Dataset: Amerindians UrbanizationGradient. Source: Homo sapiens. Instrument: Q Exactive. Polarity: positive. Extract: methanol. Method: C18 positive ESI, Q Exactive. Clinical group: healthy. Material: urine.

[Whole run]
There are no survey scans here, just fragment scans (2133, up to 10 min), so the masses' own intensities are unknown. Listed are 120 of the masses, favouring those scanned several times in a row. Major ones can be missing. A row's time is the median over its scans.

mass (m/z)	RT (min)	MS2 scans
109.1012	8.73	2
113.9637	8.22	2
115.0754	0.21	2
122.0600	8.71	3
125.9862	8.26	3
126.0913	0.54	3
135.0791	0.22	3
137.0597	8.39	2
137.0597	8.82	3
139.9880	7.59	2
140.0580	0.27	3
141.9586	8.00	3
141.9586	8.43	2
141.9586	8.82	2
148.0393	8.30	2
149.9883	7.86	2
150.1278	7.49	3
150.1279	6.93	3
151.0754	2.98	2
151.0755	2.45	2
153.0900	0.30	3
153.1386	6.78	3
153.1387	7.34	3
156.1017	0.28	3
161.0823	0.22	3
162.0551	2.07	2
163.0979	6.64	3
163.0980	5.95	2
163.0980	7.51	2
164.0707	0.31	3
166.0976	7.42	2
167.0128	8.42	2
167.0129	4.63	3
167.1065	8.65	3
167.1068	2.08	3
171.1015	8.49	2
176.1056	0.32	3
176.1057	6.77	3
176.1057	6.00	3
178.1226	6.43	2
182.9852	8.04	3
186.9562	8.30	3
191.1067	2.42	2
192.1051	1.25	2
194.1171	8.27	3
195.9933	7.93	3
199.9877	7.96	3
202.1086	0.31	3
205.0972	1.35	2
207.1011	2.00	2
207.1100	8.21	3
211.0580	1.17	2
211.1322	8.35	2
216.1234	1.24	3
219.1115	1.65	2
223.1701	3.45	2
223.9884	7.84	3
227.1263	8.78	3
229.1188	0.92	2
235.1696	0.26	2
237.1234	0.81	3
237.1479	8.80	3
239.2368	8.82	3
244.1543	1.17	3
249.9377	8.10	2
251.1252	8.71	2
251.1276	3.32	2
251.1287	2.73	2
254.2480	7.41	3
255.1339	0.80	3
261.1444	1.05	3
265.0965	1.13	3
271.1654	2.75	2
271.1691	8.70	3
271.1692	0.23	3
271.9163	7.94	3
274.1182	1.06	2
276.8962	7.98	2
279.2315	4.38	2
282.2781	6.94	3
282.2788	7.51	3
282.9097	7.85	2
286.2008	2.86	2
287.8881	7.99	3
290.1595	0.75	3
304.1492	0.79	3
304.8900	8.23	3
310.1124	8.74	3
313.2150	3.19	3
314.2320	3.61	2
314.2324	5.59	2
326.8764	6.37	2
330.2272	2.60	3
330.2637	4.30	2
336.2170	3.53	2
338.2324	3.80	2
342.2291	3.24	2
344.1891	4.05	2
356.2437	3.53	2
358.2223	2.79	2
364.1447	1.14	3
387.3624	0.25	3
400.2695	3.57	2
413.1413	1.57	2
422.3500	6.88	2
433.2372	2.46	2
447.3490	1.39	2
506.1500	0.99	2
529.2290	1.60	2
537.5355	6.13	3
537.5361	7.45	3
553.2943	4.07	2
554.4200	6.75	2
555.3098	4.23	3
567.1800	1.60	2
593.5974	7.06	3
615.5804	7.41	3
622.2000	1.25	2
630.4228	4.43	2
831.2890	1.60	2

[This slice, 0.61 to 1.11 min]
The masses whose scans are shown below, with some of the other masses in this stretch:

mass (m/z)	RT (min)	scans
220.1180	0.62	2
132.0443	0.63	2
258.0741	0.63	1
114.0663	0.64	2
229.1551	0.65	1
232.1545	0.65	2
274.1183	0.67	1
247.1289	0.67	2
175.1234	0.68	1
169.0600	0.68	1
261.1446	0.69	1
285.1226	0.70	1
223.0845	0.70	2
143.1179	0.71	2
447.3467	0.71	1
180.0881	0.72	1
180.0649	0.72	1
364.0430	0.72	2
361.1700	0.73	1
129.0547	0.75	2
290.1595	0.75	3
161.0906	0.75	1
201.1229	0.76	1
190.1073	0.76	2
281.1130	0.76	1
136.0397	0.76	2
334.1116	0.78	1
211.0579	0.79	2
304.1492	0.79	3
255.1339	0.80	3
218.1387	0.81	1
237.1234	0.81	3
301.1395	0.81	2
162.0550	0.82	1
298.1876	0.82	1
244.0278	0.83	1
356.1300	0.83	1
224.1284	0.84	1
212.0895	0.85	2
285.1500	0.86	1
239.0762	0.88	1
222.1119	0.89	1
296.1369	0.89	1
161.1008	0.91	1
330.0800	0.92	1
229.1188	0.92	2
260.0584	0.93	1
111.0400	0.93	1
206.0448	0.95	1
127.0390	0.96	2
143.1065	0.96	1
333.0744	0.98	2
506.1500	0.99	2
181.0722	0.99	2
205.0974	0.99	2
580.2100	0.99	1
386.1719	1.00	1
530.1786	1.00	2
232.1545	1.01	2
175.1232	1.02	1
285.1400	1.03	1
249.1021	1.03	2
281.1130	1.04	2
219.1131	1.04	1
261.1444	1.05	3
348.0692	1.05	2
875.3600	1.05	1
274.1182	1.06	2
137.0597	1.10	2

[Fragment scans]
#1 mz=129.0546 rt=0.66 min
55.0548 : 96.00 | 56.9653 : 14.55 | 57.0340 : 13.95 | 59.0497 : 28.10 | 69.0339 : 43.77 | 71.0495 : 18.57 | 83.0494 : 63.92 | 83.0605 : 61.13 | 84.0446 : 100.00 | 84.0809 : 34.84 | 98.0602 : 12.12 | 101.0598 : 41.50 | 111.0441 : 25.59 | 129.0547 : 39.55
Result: Mass differences fit CO to 101.0598, CH2O2 to 83.0494, C2H4O2 to 69.0339, C2H2O3 to 55.0548. Low-mass fragments fit 101.0598 C5H9O2+, 84.0446 C4H6NO+, 83.0605 C4H7N2+, 83.0494 C5H7O+, 71.0495 C4H7O+, 69.0339 C4H5O+, 59.0497 C3H7O+, 57.0340 C3H5O+, 55.0548 C4H7+.

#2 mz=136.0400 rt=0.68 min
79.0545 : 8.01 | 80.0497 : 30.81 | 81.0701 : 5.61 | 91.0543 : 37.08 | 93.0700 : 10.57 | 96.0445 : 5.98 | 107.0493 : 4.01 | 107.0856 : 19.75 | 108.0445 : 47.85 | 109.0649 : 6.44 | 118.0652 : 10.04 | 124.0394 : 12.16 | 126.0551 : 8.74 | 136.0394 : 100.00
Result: Composition C7H6NO2+; not identified further.

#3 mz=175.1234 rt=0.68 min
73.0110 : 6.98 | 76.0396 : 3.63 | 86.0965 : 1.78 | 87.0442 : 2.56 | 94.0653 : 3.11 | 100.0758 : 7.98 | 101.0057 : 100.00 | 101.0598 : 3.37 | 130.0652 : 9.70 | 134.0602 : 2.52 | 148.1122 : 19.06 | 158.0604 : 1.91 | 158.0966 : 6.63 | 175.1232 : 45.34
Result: Composition C11H15N2+; not identified further. This scan alone may not settle the call. Some main peaks are unassigned, so the spectrum may be mixed.

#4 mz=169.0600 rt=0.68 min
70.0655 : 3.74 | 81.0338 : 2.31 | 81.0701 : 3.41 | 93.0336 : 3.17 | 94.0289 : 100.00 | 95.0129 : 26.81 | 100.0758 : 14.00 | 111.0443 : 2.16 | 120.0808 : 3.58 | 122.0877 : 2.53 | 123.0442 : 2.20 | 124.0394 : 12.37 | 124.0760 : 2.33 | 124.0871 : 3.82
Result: Likely formula C7H8N2O3 ([M+H]+, ion C7H9N2O3+).
Peak assignments:
  94.0289 = C5H4NO+ loss of C2H5NO2
  95.0129 = C5H3O2+ loss of C2H6N2O
  124.0394 = C6H6NO2+ loss of CH3NO

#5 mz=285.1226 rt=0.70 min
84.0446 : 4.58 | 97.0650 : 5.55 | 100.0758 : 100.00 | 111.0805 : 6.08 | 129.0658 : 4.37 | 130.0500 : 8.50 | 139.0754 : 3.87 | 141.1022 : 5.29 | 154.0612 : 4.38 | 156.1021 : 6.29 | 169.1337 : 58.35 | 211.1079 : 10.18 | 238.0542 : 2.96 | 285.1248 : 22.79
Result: Low-mass fragments fit 156.1021 C8H14NO2+, 130.0500 C5H8NO3+, 111.0805 C7H11O+, 100.0758 C5H10NO+, 97.0650 C6H9O+.

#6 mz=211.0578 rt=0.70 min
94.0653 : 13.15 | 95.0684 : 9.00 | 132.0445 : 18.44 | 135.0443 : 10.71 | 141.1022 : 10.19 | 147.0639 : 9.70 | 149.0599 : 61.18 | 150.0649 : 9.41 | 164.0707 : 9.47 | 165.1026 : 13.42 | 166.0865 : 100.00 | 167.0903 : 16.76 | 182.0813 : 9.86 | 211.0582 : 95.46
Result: Ion formula probably C8H12NaO5+. Another ion of the same compound would help confirm this. Some main peaks are unassigned, so the spectrum may be mixed.

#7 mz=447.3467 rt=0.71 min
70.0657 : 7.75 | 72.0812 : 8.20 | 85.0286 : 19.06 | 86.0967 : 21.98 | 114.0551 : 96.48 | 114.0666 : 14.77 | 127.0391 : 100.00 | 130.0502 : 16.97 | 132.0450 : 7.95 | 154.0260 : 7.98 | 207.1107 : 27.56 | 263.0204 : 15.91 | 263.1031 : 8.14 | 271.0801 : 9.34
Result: Low-mass fragments fit 130.0502 C5H8NO3+, 127.0391 C6H7O3+, 114.0551 C5H8NO2+, 86.0967 C5H12N+, 85.0286 C4H5O2+, 72.0812 C4H10N+, 70.0657 C4H8N+.

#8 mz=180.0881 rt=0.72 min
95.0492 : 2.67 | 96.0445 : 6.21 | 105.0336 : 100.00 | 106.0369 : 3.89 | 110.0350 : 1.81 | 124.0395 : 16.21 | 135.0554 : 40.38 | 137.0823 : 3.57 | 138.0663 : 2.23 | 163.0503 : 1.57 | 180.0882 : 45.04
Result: Likely formula C7H9N5O ([M+H]+, ion C7H10N5O+).

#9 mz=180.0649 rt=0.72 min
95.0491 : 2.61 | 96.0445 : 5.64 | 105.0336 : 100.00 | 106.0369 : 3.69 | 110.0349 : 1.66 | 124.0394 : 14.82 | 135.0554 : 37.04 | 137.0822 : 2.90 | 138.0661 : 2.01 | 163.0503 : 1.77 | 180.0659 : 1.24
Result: [M+H]+ of C9H9NO3, probably Hippuric acid, O=C(O)CNC(=O)c1ccccc1.
Chance of each structure for C9H9NO3 [M+H]+:
  Hippuric acid, O=C(O)CNC(=O)c1ccccc1 0.90
  something else 0.10
Peak assignments:
  96.0445 = C5H6NO+ loss of C4H4O2
  105.0336 = C7H5O+ benzoyl
  124.0394 = C6H6NO2+ loss of C3H4O
  180.0659 = C9H10NO3+ precursor

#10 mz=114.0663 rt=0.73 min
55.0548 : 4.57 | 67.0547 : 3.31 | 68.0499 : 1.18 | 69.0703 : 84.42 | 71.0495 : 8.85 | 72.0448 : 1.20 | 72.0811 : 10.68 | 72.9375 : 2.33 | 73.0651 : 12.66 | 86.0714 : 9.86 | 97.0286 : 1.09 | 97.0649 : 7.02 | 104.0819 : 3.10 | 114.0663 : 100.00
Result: Ion formula probably C4H8N3O+. This scan alone may not settle the call. Some main peaks are unassigned, so the spectrum may be mixed.

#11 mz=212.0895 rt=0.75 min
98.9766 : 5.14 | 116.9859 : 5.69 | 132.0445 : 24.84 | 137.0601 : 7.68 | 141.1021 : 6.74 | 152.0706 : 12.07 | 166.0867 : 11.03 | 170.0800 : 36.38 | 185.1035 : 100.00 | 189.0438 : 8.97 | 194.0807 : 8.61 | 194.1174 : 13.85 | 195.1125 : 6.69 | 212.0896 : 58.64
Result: Composition C8H15NNaO4+; not identified further. Another ion of the same compound would help confirm this.

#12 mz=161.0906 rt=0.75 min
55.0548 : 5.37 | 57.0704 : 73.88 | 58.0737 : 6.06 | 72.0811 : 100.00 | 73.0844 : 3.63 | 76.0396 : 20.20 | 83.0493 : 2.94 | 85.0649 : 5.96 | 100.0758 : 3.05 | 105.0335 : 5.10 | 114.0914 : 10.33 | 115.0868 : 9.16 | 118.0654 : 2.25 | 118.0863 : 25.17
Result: Likely formula C6H12N2O3 ([M+H]+, ion C6H13N2O3+). Class: Carboxylic acids and derivatives.
Chance of each structure for C6H12N2O3 [M+H]+:
  N-carbamoyl-valine, CC(C)C(NC(N)=O)C(=O)O 0.19
  something else 0.81
Peak assignments:
  55.0548 = C4H7+
  57.0704 = C4H9+
  72.0811 = C4H10N+ loss of C2H3NO3
  76.0396 = C2H6NO2+ loss of C4H7NO
  85.0649 = C5H9O+ loss of CH4N2O2
  115.0868 = C5H11N2O+ loss of CH2O2
  118.0863 = C5H12NO2+ loss of HNCO

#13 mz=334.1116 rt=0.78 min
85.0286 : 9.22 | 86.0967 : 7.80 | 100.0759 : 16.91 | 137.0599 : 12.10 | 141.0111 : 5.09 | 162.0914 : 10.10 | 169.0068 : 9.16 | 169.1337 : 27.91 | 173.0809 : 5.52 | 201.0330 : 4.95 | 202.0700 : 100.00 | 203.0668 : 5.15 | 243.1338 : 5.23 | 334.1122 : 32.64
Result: Likely formula C12H17N5O5 ([M+Na]+, ion C12H17N5NaO5+).
Chance of each structure for C12H17N5O5 [M+Na]+:
  N2,N2-Dimethylguanosine, CN(C)c1nc2c(ncn2C2OC(CO)C(O)C2O)c(=O)[nH]1 0.09
  CCNc1nc2c(ncn2C2OC(CO)C(O)C2O)c(=O)[nH]1 0.04
  something else 0.87
Peak assignments:
  85.0286 = C4H5O2+
  86.0967 = C5H12N+
  100.0759 = C5H10NO+
  137.0599 = C8H9O2+
  162.0914 = C10H12NO+
  169.1337 = C9H17N2O+
  173.0809 = C8H13O4+
  202.0700 = C7H9N5NaO+
  203.0668 = C7H11N2O5+
  334.1122 = C12H17N5NaO5+ precursor

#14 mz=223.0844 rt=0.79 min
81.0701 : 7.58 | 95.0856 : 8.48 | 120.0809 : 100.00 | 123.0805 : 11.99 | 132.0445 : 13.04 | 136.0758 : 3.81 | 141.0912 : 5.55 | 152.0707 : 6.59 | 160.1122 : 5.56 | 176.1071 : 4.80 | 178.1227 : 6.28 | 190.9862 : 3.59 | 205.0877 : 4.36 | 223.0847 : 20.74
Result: Low-mass fragments fit 141.0912 C8H13O2+, 120.0809 C8H10N+, 81.0701 C6H9+.

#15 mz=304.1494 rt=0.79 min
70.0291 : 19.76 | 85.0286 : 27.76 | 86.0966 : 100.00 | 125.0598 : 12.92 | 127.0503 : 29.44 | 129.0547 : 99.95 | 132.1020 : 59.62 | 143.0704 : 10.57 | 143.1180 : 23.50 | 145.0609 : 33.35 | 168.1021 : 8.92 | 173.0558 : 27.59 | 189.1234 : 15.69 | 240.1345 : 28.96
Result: Likely formula C12H21N3O6 ([M+H]+, ion C12H22N3O6+). This scan alone may not settle the call.
Peak assignments:
  70.0291 = C3H4NO+
  85.0286 = C4H5O2+
  86.0966 = C5H12N+
  125.0598 = C7H9O2+
  127.0503 = C5H7N2O2+
  129.0547 = C6H9O3+
  132.1020 = C6H14NO2+
  143.0704 = C7H11O3+
  143.1180 = C7H15N2O+
  145.0609 = C5H9N2O3+
  168.1021 = C9H14NO2+
  173.0558 = C6H9N2O4+
  189.1234 = C8H17N2O3+
  240.1345 = C11H18N3O3+ loss of CH2O2 + H2O

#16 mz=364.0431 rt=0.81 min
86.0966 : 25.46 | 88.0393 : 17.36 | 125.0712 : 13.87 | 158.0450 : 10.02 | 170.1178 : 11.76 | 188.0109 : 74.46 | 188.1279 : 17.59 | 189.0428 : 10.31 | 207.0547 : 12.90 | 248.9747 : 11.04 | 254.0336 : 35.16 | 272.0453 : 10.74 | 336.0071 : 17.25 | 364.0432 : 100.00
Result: Mass differences fit C6H8O6 to 188.0109. Low-mass fragments fit 125.0712 C6H9N2O+, 88.0393 C3H6NO2+, 86.0966 C5H12N+.

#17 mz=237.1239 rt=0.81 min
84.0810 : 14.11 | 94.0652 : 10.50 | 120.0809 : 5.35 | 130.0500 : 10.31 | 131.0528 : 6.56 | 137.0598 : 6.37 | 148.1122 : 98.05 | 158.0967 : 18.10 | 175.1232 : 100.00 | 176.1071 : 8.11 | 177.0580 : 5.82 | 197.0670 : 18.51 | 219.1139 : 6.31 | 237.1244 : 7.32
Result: Likely formula C12H16N2O3 ([M+H]+, ion C12H17N2O3+).
Peak assignments:
  84.0810 = C5H10N+
  94.0652 = C6H8N+
  120.0809 = C8H10N+
  130.0500 = C5H8NO3+
  137.0598 = C8H9O2+
  148.1122 = C10H14N+ loss of C2H3NO3
  158.0967 = C11H12N+ loss of CH5NO3
  175.1232 = C11H15N2+ loss of CH2O3
  176.1071 = C11H14NO+ loss of CH3NO2
  219.1139 = C12H15N2O2+ loss of H2O
  237.1244 = C12H17N2O3+ precursor

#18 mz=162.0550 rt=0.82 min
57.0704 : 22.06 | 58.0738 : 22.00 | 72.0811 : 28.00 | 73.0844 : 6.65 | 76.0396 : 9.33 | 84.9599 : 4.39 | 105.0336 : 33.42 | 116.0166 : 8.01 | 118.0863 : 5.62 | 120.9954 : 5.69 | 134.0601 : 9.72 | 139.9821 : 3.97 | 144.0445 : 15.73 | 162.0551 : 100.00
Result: Composition C9H8NO2+; not identified further.

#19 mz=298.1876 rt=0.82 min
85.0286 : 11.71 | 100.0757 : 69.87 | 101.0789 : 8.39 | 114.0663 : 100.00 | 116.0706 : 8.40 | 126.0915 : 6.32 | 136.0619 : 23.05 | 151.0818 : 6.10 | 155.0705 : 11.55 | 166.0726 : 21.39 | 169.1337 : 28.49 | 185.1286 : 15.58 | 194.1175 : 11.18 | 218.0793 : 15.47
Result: Low-mass fragments fit 126.0915 C7H12NO+, 114.0663 C4H8N3O+, 85.0286 C4H5O2+. Candidate ion formulas, none certain: C13H24N5O3+, score 0.28.

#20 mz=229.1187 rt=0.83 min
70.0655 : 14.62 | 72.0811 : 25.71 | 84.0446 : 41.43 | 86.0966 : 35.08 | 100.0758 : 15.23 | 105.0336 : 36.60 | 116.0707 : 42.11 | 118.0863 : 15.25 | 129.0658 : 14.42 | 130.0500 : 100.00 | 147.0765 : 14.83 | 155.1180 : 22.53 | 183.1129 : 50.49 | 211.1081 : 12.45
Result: Likely formula C10H16N2O4 ([M+H]+, ion C10H17N2O4+). This scan alone may not settle the call.
Peak assignments:
  70.0655 = C4H8N+
  72.0811 = C4H10N+
  84.0446 = C4H6NO+
  86.0966 = C5H12N+
  100.0758 = C5H10NO+
  105.0336 = C7H5O+
  116.0707 = C5H10NO2+
  118.0863 = C5H12NO2+
  129.0658 = C5H9N2O2+
  130.0500 = C5H8NO3+ loss of C5H9NO
  147.0765 = C5H11N2O3+ loss of C5H6O
  155.1180 = C8H15N2O+ loss of C2H2O3
  183.1129 = C9H15N2O2+ loss of CH2O2
  211.1081 = C10H15N2O3+ loss of H2O

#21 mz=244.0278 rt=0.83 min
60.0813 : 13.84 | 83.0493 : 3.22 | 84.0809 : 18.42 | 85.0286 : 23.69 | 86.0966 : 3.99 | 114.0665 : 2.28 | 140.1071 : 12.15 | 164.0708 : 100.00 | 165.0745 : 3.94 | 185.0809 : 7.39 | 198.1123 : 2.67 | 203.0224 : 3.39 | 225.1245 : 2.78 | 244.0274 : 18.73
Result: Mass differences fit SO3 to 164.0708. Candidate ion formulas, none certain: C9H10NO5S+, score 0.66. The first would be C9H9NO5S as [M+H]+. Under C9H10NO5S+: fragments: 164.0708 C9H10NO2+, 85.0286 C4H5O2+.

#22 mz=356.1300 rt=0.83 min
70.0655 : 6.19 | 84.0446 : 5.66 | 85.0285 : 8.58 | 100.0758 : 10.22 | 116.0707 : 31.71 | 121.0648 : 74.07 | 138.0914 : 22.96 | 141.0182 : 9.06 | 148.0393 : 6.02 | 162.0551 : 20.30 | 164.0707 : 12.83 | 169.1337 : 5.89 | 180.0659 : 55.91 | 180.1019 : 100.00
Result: Low-mass fragments fit 116.0707 C5H10NO2+, 85.0285 C4H5O2+, 84.0446 C4H6NO+, 70.0655 C4H8N+.

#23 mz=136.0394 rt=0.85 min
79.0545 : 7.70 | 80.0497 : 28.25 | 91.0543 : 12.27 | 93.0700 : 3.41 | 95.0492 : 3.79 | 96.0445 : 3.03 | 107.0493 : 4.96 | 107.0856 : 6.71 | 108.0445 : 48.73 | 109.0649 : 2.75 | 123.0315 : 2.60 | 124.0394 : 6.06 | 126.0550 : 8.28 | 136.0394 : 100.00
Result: [M+H-H2O]+ of C7H7NO3; best candidate, uncertain: 5-Aminosalicylic acid, Nc1ccc(O)c(C(=O)O)c1.
Chance of each structure for C7H7NO3 [M+H-H2O]+:
  5-Aminosalicylic acid, Nc1ccc(O)c(C(=O)O)c1 0.64
  3-Hydroxyanthranilic acid, Nc1c(O)cccc1C(=O)O 0.06
  3-aminosalicylic acid, Nc1cccc(C(=O)O)c1O 0.04
  something else 0.26
Peak assignments:
  80.0497 = C5H6N+ loss of C2O2
  108.0445 = C6H6NO+ loss of CO
  136.0394 = C7H6NO2+ precursor

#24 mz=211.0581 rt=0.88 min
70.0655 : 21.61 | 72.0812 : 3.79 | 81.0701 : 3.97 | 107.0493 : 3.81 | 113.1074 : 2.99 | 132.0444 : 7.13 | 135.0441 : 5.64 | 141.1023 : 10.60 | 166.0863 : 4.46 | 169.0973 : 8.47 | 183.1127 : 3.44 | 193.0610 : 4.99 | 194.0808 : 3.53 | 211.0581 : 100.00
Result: Low-mass fragments fit 81.0701 C6H9+.

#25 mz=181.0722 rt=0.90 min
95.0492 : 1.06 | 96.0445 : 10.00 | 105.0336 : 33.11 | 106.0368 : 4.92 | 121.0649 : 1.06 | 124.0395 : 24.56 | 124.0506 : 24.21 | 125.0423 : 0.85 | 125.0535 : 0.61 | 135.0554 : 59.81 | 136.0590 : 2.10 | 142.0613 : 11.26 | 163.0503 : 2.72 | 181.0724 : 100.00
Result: Composition C7H9N4O2+; not identified further.

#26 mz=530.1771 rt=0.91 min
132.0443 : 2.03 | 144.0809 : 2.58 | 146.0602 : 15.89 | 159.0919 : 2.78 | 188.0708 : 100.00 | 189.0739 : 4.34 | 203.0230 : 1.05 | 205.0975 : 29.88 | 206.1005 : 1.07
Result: Candidate ion formulas, none certain: C25H28N3O10+, score 0.17.

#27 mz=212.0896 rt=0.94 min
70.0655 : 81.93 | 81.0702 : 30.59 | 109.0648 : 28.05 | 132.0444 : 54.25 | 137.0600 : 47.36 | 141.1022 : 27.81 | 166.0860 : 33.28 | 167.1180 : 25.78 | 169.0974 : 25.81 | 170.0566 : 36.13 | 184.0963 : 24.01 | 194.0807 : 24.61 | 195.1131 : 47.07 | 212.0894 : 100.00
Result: Composition C8H15NNaO4+; not identified further. Another ion of the same compound would help confirm this.

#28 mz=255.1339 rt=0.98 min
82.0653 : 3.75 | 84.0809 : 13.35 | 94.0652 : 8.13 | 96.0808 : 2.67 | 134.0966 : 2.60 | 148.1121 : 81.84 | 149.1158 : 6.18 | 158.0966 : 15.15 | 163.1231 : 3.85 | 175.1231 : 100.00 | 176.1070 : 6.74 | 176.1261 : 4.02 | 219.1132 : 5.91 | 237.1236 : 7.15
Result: [M+H]+ of C12H18N2O4, probably pyrraline, NC(CCCCn1c(C=O)ccc1CO)C(=O)O. Class: Carboxylic acids and derivatives.
Chance of each structure for C12H18N2O4 [M+H]+:
  pyrraline, NC(CCCCn1c(C=O)ccc1CO)C(=O)O 0.70
  NC(CCCCc1cc(CO)[nH]c1C=O)C(=O)O 0.04
  something else 0.26
Peak assignments:
  84.0809 = C5H10N+
  94.0652 = C6H8N+
  148.1121 = C10H14N+
  158.0966 = C11H12N+
  175.1231 = C11H15N2+ loss of CH4O4
  176.1070 = C11H14NO+ loss of CH5NO3
  219.1132 = C12H15N2O2+ loss of 2 H2O
  237.1236 = C12H17N2O3+ loss of H2O

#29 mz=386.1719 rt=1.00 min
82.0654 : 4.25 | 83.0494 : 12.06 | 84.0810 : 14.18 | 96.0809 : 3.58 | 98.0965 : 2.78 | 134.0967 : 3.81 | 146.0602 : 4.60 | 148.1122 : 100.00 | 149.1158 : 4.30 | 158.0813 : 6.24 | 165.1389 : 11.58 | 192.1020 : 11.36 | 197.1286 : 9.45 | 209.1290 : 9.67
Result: Low-mass fragments fit 165.1389 C10H17N2+, 148.1122 C10H14N+, 84.0810 C5H10N+, 83.0494 C5H7O+. Candidate ion formulas, none certain: C20H24N3O5+, score 0.22.

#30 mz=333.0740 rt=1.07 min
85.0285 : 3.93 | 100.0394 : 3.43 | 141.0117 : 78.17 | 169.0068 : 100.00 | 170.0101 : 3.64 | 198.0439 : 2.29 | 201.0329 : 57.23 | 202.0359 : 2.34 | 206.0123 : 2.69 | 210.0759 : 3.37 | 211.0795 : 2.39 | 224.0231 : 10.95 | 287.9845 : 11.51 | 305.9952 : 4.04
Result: [M+H]+ of C12H16N2O7S, probably COC(=O)Cc1cn(C2OC(CO)C(O)C2O)c(=S)[nH]c1=O.
Chance of each structure:
  COC(=O)Cc1cn(C2OC(CO)C(O)C2O)c(=S)[nH]c1=O as [M+H]+ 0.73
  COC(=O)CSc1[nH]c(=O)cc[n+]1C1OC(CO)C(O)C1O as [M+H]+ 0.04
  something else 0.23
Peak assignments:
  141.0117 = C5H5N2OS+
  169.0068 = C6H5N2O2S+
  201.0329 = C7H9N2O3S+ from *n1cc(CC(=O)OC)c(=O)[nH]c1=S
  224.0231 = C6H10NO6S+

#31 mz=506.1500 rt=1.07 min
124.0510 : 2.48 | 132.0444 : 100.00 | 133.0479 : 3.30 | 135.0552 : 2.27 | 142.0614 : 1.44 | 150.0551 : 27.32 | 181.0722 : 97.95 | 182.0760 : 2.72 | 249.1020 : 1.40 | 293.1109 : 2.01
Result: Ion formula probably C21H24N5O10+.
Chance of each structure for C21H23N5O10 [M+H]+:
  Cn1c(=O)c2c(ncn2CNc2ccccc2C(=O)OC2OC(C(=O)O)C(O)C(O)C2O)n(C)c1=O (in silico) 0.16
  something else 0.84
Peak assignments:
  132.0444 = C8H6NO+
  150.0551 = C8H8NO2+
  181.0722 = C7H9N4O2+

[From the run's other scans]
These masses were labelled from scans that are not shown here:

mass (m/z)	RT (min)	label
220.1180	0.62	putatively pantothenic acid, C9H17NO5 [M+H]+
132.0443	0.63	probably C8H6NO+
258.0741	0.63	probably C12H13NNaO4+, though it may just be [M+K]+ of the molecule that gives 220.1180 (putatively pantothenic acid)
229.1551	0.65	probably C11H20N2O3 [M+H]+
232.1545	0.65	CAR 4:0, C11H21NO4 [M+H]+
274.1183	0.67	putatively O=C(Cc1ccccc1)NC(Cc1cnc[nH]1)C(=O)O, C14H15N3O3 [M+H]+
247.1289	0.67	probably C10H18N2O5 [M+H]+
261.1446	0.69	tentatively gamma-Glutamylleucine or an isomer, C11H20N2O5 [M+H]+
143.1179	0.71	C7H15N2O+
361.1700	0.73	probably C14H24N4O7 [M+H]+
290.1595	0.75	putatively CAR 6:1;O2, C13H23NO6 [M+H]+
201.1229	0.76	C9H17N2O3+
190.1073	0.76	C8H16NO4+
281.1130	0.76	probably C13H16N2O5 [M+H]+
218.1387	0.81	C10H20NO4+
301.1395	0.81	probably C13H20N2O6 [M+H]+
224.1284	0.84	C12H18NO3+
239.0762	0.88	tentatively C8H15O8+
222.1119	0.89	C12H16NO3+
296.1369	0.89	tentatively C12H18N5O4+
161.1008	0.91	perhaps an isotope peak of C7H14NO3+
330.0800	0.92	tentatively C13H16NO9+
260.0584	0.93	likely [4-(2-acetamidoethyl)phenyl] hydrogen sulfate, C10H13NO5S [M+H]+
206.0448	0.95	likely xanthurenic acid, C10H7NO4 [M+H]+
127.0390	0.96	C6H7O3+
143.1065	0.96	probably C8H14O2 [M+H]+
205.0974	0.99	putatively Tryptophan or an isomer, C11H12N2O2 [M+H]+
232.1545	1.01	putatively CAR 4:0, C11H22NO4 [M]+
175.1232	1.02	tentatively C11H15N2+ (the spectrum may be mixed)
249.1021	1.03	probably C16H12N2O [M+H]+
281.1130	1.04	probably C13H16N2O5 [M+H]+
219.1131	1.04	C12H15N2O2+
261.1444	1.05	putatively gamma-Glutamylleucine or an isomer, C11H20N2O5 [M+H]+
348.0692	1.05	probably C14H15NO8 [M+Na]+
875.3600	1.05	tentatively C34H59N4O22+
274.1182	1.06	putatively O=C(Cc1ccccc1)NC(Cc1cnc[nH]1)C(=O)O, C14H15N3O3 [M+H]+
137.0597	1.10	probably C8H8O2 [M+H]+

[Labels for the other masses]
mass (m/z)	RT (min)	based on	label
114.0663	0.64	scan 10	tentatively C4H8N3O+ (the spectrum may be mixed)
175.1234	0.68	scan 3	probably C11H15N2+ (the spectrum may be mixed)
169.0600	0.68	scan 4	probably C7H8N2O3 [M+H]+
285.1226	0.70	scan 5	unknown
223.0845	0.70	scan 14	unknown
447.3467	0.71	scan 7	unknown
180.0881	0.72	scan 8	probably C7H9N5O [M+H]+
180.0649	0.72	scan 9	likely Hippuric acid, C9H9NO3 [M+H]+
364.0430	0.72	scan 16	unknown
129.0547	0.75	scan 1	unknown
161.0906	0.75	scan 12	probably C6H12N2O3 [M+H]+
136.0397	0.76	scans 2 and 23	tentatively 5-Aminosalicylic acid, C7H7NO3 [M+H-H2O]+
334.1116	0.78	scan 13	probably C12H17N5O5 [M+Na]+
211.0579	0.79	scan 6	tentatively C8H12NaO5+ (the spectrum may be mixed)
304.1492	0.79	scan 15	probably C12H21N3O6 [M+H]+
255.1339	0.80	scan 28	likely pyrraline, C12H18N2O4 [M+H]+
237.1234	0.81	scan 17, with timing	probably [M+H-H2O]+ of the molecule that gives 255.1339 (likely pyrraline)
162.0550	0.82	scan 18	probably C9H8NO2+
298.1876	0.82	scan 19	unknown
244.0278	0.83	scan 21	unknown
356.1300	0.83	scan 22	unknown
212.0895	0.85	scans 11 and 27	probably C8H15NNaO4+
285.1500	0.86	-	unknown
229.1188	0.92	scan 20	probably C10H16N2O4 [M+H]+
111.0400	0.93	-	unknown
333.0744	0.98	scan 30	likely COC(=O)Cc1cn(C2OC(CO)C(O)C2O)c(=S)[nH]c1=O, C12H16N2O7S [M+H]+
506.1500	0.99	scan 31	tentatively C21H24N5O10+
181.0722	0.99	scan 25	probably C7H9N4O2+
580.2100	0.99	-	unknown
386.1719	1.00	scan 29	unknown
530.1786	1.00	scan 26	unknown
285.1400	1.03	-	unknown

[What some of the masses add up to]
- At 0.80 min, 2 masses probably come from one molecule, likely pyrraline (C12H18N2O4): 255.1339 [M+H]+ and 237.1234 [M+H-H2O]+.